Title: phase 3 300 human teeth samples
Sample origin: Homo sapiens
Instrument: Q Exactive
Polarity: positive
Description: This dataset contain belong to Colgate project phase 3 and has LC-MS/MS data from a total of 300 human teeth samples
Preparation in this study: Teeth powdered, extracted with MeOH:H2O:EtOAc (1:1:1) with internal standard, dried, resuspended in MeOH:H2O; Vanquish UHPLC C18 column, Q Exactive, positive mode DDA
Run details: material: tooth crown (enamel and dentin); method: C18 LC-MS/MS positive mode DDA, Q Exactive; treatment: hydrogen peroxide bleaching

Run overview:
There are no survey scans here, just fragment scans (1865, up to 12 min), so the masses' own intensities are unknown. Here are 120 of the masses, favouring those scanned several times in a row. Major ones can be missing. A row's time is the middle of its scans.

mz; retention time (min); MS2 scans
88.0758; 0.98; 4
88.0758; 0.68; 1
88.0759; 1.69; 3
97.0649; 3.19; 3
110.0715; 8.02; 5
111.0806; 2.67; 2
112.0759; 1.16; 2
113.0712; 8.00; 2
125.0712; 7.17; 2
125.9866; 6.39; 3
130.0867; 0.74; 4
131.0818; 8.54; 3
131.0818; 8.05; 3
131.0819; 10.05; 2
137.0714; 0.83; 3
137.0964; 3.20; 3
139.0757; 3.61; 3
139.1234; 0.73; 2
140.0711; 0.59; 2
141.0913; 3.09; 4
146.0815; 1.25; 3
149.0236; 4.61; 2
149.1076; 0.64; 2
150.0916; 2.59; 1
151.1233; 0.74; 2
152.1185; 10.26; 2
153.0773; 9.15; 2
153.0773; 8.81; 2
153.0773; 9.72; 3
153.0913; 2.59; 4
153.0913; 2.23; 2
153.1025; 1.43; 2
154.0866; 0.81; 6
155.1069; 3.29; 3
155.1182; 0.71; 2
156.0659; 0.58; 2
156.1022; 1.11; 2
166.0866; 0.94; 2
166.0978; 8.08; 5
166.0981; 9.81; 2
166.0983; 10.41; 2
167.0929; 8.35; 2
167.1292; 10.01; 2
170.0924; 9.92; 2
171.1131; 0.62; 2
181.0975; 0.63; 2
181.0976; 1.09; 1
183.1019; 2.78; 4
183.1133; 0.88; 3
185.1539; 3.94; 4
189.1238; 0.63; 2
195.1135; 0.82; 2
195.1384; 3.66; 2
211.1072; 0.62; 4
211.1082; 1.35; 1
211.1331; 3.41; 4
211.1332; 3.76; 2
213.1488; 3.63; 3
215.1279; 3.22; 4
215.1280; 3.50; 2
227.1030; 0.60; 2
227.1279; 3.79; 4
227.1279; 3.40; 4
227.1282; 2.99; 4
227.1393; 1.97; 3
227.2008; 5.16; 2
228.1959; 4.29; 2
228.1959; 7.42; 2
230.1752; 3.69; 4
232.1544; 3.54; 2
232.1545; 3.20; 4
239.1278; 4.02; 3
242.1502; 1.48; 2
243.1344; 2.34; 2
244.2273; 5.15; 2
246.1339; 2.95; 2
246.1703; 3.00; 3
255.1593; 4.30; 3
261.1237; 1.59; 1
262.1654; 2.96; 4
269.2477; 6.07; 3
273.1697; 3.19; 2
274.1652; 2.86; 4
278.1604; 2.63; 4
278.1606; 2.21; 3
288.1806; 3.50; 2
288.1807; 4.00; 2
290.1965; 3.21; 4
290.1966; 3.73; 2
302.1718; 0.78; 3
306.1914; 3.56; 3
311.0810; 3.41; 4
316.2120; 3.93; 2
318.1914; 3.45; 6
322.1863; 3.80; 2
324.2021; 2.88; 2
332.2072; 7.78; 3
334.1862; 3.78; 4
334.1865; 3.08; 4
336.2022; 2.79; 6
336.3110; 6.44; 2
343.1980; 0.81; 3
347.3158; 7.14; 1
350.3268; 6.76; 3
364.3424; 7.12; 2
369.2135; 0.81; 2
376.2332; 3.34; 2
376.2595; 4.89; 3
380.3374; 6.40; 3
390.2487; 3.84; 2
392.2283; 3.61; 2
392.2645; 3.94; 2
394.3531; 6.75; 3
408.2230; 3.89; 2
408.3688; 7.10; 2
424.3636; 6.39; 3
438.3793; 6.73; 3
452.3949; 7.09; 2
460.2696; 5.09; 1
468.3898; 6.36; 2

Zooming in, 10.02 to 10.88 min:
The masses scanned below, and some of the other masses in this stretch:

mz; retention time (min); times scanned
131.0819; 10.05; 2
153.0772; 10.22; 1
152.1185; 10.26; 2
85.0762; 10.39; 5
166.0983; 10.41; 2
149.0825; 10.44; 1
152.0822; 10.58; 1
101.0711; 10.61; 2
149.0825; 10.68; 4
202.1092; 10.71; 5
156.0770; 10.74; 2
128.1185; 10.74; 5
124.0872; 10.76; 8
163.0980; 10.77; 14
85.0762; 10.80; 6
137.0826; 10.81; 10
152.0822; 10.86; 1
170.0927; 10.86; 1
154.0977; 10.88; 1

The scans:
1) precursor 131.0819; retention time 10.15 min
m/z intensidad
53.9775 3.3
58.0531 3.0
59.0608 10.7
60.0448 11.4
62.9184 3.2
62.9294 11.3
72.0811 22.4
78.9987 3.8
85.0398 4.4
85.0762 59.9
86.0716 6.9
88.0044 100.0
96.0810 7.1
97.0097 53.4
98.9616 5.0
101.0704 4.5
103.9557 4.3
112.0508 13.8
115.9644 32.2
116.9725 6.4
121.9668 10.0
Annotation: Ion formula probably C5H11N2O2+. Much of the strong signal is not assigned to this ion.

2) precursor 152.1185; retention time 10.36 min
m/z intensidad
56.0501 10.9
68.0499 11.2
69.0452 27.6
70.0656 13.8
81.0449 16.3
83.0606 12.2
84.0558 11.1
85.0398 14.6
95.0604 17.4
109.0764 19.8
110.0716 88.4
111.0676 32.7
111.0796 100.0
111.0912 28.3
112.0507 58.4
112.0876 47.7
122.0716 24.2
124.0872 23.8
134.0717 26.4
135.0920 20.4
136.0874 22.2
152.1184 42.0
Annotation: Likely formula C8H13N3 ([M+H]+, ion C8H14N3+). Estimated probability 0.71.
Fragment ions:
  m/z 56.0501 C3H6N+ (loss of C5H8N2)
  m/z 68.0499 C4H6N+ (loss of C4H8N2)
  m/z 69.0452 C3H5N2+ (loss of C5H9N)
  m/z 70.0656 C4H8N+ (loss of C4H6N2)
  m/z 81.0449 C4H5N2+ (loss of C4H9N)
  m/z 83.0606 C4H7N2+ (loss of C4H7N)
  m/z 84.0558 C3H6N3+ (loss of C5H8)
  m/z 95.0604 C5H7N2+ (loss of C3H7N)
  m/z 109.0764 C6H9N2+ (loss of C2H5N)
  m/z 110.0716 C5H8N3+ (loss of C3H6)
  m/z 111.0912 C6H11N2+ (loss of C2H3N)
  m/z 112.0876 C5H10N3+ (loss of C3H4)
  m/z 122.0716 C6H8N3+ (loss of C2H6)
  m/z 124.0872 C6H10N3+ (loss of C2H4)
  m/z 135.0920 C8H11N2+ (loss of NH3)
  m/z 136.0874 C7H10N3+ (loss of CH4)
  m/z 152.1184 precursor

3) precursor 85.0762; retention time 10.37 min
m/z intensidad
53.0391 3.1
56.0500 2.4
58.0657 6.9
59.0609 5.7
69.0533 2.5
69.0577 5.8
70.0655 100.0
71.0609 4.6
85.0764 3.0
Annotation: Ion formula C4H9N2+; adduct and structure open.

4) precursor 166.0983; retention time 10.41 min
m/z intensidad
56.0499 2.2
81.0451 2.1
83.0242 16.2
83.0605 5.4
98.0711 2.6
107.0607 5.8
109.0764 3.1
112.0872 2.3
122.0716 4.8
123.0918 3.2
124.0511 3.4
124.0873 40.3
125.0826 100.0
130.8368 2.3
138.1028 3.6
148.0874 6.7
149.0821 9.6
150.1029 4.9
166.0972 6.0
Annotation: Losses from the precursor: C2H2O to 124.0873. Low-mass fragments fit 148.0874 C8H10N3+, 125.0826 C5H9N4+, 124.0873 C6H10N3+, 107.0607 C6H7N2+, 83.0605 C4H7N2+, 83.0242 C3H3N2O+.

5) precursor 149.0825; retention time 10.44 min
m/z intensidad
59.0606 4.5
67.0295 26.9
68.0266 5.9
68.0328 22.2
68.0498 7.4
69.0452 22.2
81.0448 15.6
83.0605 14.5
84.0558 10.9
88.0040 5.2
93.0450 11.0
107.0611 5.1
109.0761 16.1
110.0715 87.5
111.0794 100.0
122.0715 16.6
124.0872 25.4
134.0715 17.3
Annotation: Ion formula probably C7H9N4+. Estimated probability 0.90.
Fragment ions:
  m/z 67.0295 C3H3N2+ (loss of C4H6N2)
  m/z 68.0498 C4H6N+ (loss of C3H3N3)
  m/z 69.0452 C3H5N2+ (loss of C4H4N2)
  m/z 81.0448 C4H5N2+ (loss of C3H4N2)
  m/z 83.0605 C4H7N2+ (loss of C3H2N2)
  m/z 84.0558 C3H6N3+ (loss of C4H3N)
  m/z 93.0450 C5H5N2+ (loss of C2H4N2)
  m/z 107.0611 C6H7N2+ (loss of CH2N2)
  m/z 109.0761 C6H9N2+ (loss of CN2)
  m/z 110.0715 C5H8N3+ (loss of C2HN)
  m/z 122.0715 C6H8N3+ (loss of HCN)

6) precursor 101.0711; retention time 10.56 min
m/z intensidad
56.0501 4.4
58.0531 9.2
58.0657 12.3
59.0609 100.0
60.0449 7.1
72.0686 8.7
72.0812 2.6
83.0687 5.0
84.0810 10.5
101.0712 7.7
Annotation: Likely formula C4H8N2O ([M+H]+, ion C4H9N2O+). Estimated probability 0.82.
Fragment ions:
  m/z 56.0501 C3H6N+ (loss of CH3NO)
  m/z 58.0657 C3H8N+ (loss of HNCO)
  m/z 59.0609 C2H7N2+ (loss of C2H2O)
  m/z 60.0449 C2H6NO+ (loss of C2H3N)
  m/z 101.0712 precursor

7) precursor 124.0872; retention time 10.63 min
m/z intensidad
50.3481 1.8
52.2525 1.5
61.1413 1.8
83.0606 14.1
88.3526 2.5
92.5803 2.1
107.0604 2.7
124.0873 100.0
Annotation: Ion formula C6H10N3+; adduct and structure open. This scan alone may not settle the call. Estimated probability 0.98.
Fragment ions:
  m/z 83.0606 C4H7N2+ (loss of C2H3N)
  m/z 107.0604 C6H7N2+ (loss of NH3)
  m/z 124.0873 precursor

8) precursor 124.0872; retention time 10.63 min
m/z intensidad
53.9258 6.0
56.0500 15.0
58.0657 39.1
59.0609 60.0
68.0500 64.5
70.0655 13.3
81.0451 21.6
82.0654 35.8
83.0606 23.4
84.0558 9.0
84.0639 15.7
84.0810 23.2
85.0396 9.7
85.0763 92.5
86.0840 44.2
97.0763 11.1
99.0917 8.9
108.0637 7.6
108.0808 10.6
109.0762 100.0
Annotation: Ion formula C6H10N3+; adduct and structure open. Estimated probability 0.92.
Fragment ions:
  m/z 56.0500 C3H6N+ (loss of C3H4N2)
  m/z 58.0657 C3H8N+ (loss of C3H2N2)
  m/z 59.0609 C2H7N2+ (loss of C4H3N)
  m/z 68.0500 C4H6N+ (loss of C2H4N2)
  m/z 70.0655 C4H8N+ (loss of C2H2N2)
  m/z 81.0451 C4H5N2+ (loss of C2H5N)
  m/z 82.0654 C5H8N+ (loss of CH2N2)
  m/z 83.0606 C4H7N2+ (loss of C2H3N)
  m/z 84.0558 C3H6N3+ (loss of C3H4)
  m/z 84.0810 C5H10N+ (loss of CN2)
  m/z 85.0763 C4H9N2+ (loss of C2HN)
  m/z 97.0763 C5H9N2+ (loss of HCN)

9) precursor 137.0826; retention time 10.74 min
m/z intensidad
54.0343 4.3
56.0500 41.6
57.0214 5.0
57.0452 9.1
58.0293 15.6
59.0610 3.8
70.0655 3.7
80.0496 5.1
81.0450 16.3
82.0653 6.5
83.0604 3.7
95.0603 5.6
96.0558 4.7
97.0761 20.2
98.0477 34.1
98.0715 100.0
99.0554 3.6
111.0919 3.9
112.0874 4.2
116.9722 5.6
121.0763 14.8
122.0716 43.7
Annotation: Ion formula C6H9N4+; adduct and structure open. Estimated probability 0.99.
Fragment ions:
  m/z 54.0343 C3H4N+ (loss of C3H5N3)
  m/z 56.0500 C3H6N+ (loss of C3H3N3)
  m/z 57.0452 C2H5N2+ (loss of C4H4N2)
  m/z 80.0496 C5H6N+ (loss of CH3N3)
  m/z 81.0450 C4H5N2+ (loss of C2H4N2)
  m/z 82.0653 C5H8N+ (loss of CHN3)
  m/z 95.0603 C5H7N2+ (loss of CH2N2)
  m/z 96.0558 C4H6N3+ (loss of C2H3N)
  m/z 97.0761 C5H9N2+ (loss of CN2)
  m/z 98.0715 C4H8N3+ (loss of C2HN)

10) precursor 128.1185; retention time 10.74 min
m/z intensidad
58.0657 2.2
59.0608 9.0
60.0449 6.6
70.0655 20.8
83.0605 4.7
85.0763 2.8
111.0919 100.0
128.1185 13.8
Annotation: Ion formula C6H14N3+; adduct and structure open. Estimated probability 1.00.
Possible structures for C6H13N3 [M+H]+ (probability):
  (2-methyl-1,4,5,6-tetrahydropyrimidin-6-yl)methanamine, CC1=NCCC(CN)N1 12%
  3-(3-aminopropylamino)propanenitrile, N#CCCNCCCN 6%
  something else 82%
Fragment ions:
  m/z 59.0608 C2H7N2+ (loss of C4H7N)
  m/z 70.0655 C4H8N+ (loss of C2H6N2)
  m/z 83.0605 C4H7N2+ (loss of C2H7N)
  m/z 111.0919 C6H11N2+ (loss of NH3)
  m/z 128.1185 precursor

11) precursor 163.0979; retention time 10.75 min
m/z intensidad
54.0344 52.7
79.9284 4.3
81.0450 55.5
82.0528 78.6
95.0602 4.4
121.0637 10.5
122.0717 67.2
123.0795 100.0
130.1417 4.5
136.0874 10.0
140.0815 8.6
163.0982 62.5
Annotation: Ion formula C8H11N4+; adduct and structure open. Estimated probability 1.00.
Fragment ions:
  m/z 54.0344 C3H4N+ (loss of C5H7N3)
  m/z 81.0450 C4H5N2+ (loss of C4H6N2)
  m/z 95.0602 C5H7N2+ (loss of C3H4N2)
  m/z 121.0637 C6H7N3+•
  m/z 122.0717 C6H8N3+ (loss of C2H3N)
  m/z 123.0795 C6H9N3+•
  m/z 136.0874 C7H10N3+ (loss of HCN)
  m/z 163.0982 precursor

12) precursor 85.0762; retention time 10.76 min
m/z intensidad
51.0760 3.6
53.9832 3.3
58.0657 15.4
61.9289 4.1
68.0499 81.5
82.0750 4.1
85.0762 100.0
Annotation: Ion formula C4H9N2+; adduct and structure open. Estimated probability 1.00.
Fragment ions:
  m/z 58.0657 C3H8N+ (loss of HCN)
  m/z 68.0499 C4H6N+ (loss of NH3)
  m/z 85.0762 precursor

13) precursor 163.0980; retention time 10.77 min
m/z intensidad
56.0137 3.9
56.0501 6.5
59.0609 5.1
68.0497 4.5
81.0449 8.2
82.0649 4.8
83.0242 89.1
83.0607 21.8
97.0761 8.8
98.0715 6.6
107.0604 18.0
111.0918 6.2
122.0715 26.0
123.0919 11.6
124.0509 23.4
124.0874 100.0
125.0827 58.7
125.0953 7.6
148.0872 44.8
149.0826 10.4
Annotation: Ion formula C8H11N4+; adduct and structure open. Estimated probability 0.98.
Fragment ions:
  m/z 56.0501 C3H6N+ (loss of C5H5N3)
  m/z 59.0609 C2H7N2+ (loss of C6H4N2)
  m/z 68.0497 C4H6N+ (loss of C4H5N3)
  m/z 81.0449 C4H5N2+ (loss of C4H6N2)
  m/z 82.0649 C5H8N+ (loss of C3H3N3)
  m/z 83.0607 C4H7N2+ (loss of C4H4N2)
  m/z 97.0761 C5H9N2+ (loss of C3H2N2)
  m/z 98.0715 C4H8N3+ (loss of C4H3N)
  m/z 107.0604 C6H7N2+ (loss of C2H4N2)
  m/z 122.0715 C6H8N3+ (loss of C2H3N)
  m/z 123.0919 C7H11N2+ (loss of CN2)
  m/z 124.0874 C6H10N3+ (loss of C2HN)
  m/z 125.0827 C5H9N4+ (loss of C3H2)
  m/z 149.0826 C7H9N4+ (loss of CH2)

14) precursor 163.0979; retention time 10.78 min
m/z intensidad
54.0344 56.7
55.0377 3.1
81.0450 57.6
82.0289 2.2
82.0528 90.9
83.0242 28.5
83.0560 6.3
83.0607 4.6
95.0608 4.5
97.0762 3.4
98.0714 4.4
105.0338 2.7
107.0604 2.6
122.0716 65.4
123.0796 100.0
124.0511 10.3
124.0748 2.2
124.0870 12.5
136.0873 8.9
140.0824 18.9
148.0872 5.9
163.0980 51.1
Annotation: Ion formula C8H11N4+; adduct and structure open. Estimated probability 1.00.
Fragment ions:
  m/z 54.0344 C3H4N+ (loss of C5H7N3)
  m/z 81.0450 C4H5N2+ (loss of C4H6N2)
  m/z 83.0607 C4H7N2+ (loss of C4H4N2)
  m/z 95.0608 C5H7N2+ (loss of C3H4N2)
  m/z 98.0714 C4H8N3+ (loss of C4H3N)
  m/z 122.0716 C6H8N3+ (loss of C2H3N)
  m/z 123.0796 C6H9N3+•
  m/z 124.0870 C6H10N3+ (loss of C2HN)
  m/z 136.0873 C7H10N3+ (loss of HCN)
  m/z 163.0980 precursor

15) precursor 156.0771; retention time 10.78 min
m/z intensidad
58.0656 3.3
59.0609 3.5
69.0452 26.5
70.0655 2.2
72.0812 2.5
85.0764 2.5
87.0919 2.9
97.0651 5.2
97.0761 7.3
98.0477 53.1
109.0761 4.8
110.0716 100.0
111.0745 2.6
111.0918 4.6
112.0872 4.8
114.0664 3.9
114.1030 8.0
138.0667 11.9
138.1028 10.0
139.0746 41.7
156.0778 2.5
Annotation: [M+H]+ of C6H9N3O2, probably histidine, NC(Cc1c[nH]cn1)C(=O)O. Estimated probability 0.78.
Possible structures for C6H9N3O2 [M+H]+ (probability):
  histidine, NC(Cc1c[nH]cn1)C(=O)O 78%
  something else 22%
Fragment ions:
  m/z 69.0452 C3H5N2+ (loss of C3H5NO2)
  m/z 97.0761 C5H9N2+ (loss of CHNO2)
  m/z 110.0716 C5H8N3+ histidine immonium
  m/z 112.0872 C5H10N3+ (loss of CO2)
  m/z 138.0667 C6H8N3O+ (loss of H2O)
  m/z 139.0746 C6H9N3O+•
  m/z 156.0778 precursor

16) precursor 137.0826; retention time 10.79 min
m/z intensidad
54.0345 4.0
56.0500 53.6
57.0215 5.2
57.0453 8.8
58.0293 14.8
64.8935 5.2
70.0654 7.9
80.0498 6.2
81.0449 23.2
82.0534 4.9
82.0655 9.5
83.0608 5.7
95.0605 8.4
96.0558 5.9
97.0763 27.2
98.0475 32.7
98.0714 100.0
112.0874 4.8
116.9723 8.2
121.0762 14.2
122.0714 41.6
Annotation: Ion formula C6H9N4+; adduct and structure open. Estimated probability 0.99.
Fragment ions:
  m/z 54.0345 C3H4N+ (loss of C3H5N3)
  m/z 56.0500 C3H6N+ (loss of C3H3N3)
  m/z 57.0453 C2H5N2+ (loss of C4H4N2)
  m/z 70.0654 C4H8N+ (loss of C2HN3)
  m/z 80.0498 C5H6N+ (loss of CH3N3)
  m/z 81.0449 C4H5N2+ (loss of C2H4N2)
  m/z 82.0655 C5H8N+ (loss of CHN3)
  m/z 83.0608 C4H7N2+ (loss of C2H2N2)
  m/z 95.0605 C5H7N2+ (loss of CH2N2)
  m/z 96.0558 C4H6N3+ (loss of C2H3N)
  m/z 97.0763 C5H9N2+ (loss of CN2)
  m/z 98.0714 C4H8N3+ (loss of C2HN)

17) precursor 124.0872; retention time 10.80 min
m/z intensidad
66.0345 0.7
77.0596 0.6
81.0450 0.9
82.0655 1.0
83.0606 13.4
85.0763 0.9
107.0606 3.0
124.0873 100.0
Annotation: Ion formula C6H10N3+; adduct and structure open. Estimated probability 1.00.
Fragment ions:
  m/z 66.0345 C4H4N+ (loss of C2H6N2)
  m/z 81.0450 C4H5N2+ (loss of C2H5N)
  m/z 82.0655 C5H8N+ (loss of CH2N2)
  m/z 83.0606 C4H7N2+ (loss of C2H3N)
  m/z 85.0763 C4H9N2+ (loss of C2HN)
  m/z 107.0606 C6H7N2+ (loss of NH3)
  m/z 124.0873 precursor

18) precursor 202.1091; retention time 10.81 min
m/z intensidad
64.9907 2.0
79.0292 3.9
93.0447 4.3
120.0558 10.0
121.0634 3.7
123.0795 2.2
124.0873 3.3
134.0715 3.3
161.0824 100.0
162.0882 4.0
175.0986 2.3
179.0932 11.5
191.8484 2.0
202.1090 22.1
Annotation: Ion formula C10H12N5+; adduct and structure open. Estimated probability 1.00.
Fragment ions:
  m/z 93.0447 C5H5N2+ (loss of C5H7N3)
  m/z 120.0558 C6H6N3+ (loss of C4H6N2)
  m/z 161.0824 C8H9N4+ (loss of C2H3N)
  m/z 202.1090 precursor

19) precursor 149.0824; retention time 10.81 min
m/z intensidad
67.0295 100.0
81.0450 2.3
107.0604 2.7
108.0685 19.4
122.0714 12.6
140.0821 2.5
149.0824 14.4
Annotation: Ion formula C7H9N4+; adduct and structure open. Estimated probability 1.00.
Fragment ions:
  m/z 67.0295 C3H3N2+ (loss of C4H6N2)
  m/z 108.0685 C6H8N2+•
  m/z 122.0714 C6H8N3+ (loss of HCN)
  m/z 149.0824 precursor

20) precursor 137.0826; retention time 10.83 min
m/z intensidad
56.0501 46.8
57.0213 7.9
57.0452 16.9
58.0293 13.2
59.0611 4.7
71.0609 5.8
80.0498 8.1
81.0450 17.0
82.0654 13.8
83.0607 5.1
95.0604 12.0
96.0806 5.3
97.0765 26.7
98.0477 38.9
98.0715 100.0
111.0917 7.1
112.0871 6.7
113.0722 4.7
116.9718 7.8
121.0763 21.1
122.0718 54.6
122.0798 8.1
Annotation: Ion formula C6H9N4+; adduct and structure open. Estimated probability 0.99.
Fragment ions:
  m/z 56.0501 C3H6N+ (loss of C3H3N3)
  m/z 57.0452 C2H5N2+ (loss of C4H4N2)
  m/z 59.0611 C2H7N2+ (loss of C4H2N2)
  m/z 71.0609 C3H7N2+ (loss of C3H2N2)
  m/z 80.0498 C5H6N+ (loss of CH3N3)
  m/z 81.0450 C4H5N2+ (loss of C2H4N2)
  m/z 82.0654 C5H8N+ (loss of CHN3)
  m/z 83.0607 C4H7N2+ (loss of C2H2N2)
  m/z 95.0604 C5H7N2+ (loss of CH2N2)
  m/z 97.0765 C5H9N2+ (loss of CN2)
  m/z 98.0715 C4H8N3+ (loss of C2HN)

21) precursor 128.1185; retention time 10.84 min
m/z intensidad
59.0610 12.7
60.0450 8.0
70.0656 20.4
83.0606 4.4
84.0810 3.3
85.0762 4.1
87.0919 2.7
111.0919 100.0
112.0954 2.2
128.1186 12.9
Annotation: Ion formula C6H14N3+; adduct and structure open. Estimated probability 1.00.
Possible structures for C6H13N3 [M+H]+ (probability):
  2-(2-methyl-4,5-dihydroimidazol-1-yl)ethanamine, CC1=NCCN1CCN 10%
  something else 90%
Fragment ions:
  m/z 59.0610 C2H7N2+ (loss of C4H7N)
  m/z 70.0656 C4H8N+ (loss of C2H6N2)
  m/z 83.0606 C4H7N2+ (loss of C2H7N)
  m/z 85.0762 C4H9N2+ (loss of C2H5N)
  m/z 111.0919 C6H11N2+ (loss of NH3)
  m/z 128.1186 precursor

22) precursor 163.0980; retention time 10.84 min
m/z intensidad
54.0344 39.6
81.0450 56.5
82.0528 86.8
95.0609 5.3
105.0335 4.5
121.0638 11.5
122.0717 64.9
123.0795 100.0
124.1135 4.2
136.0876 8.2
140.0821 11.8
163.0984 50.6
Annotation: Ion formula C8H11N4+; adduct and structure open. Estimated probability 1.00.
Fragment ions:
  m/z 54.0344 C3H4N+ (loss of C5H7N3)
  m/z 81.0450 C4H5N2+ (loss of C4H6N2)
  m/z 95.0609 C5H7N2+ (loss of C3H4N2)
  m/z 121.0638 C6H7N3+•
  m/z 122.0717 C6H8N3+ (loss of C2H3N)
  m/z 123.0795 C6H9N3+•
  m/z 136.0876 C7H10N3+ (loss of HCN)
  m/z 163.0984 precursor

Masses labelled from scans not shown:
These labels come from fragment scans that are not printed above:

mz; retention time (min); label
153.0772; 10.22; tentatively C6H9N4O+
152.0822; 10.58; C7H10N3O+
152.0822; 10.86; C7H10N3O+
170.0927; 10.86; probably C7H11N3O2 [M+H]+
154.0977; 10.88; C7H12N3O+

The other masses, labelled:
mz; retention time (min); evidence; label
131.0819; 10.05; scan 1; tentatively C5H11N2O2+ (the spectrum may be mixed)
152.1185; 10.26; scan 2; probably C8H13N3 [M+H]+
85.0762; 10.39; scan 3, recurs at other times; probably C4H9N2+ (perhaps background, or a peak's tail)
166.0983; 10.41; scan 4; not assigned
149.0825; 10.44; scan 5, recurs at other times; tentatively C7H9N4+ (perhaps background, or a peak's tail)
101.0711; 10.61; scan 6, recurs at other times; probably C4H8N2O [M+H]+ (perhaps background, or a peak's tail)
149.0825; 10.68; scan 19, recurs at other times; C7H9N4+ (perhaps background, or a peak's tail)
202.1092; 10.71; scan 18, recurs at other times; C10H12N5+ (perhaps background, or a peak's tail)
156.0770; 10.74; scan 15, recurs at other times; likely histidine, C6H9N3O2 [M+H]+ (perhaps background, or a peak's tail)
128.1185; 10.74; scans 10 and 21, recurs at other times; C6H14N3+ (perhaps background, or a peak's tail)
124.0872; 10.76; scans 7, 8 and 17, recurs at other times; probably C6H10N3+ (perhaps background, or a peak's tail)
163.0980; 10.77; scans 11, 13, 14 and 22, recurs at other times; C8H11N4+ (perhaps background, or a peak's tail)
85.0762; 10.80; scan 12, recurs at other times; C4H9N2+ (perhaps background, or a peak's tail)
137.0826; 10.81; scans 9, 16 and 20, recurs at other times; C6H9N4+ (perhaps background, or a peak's tail)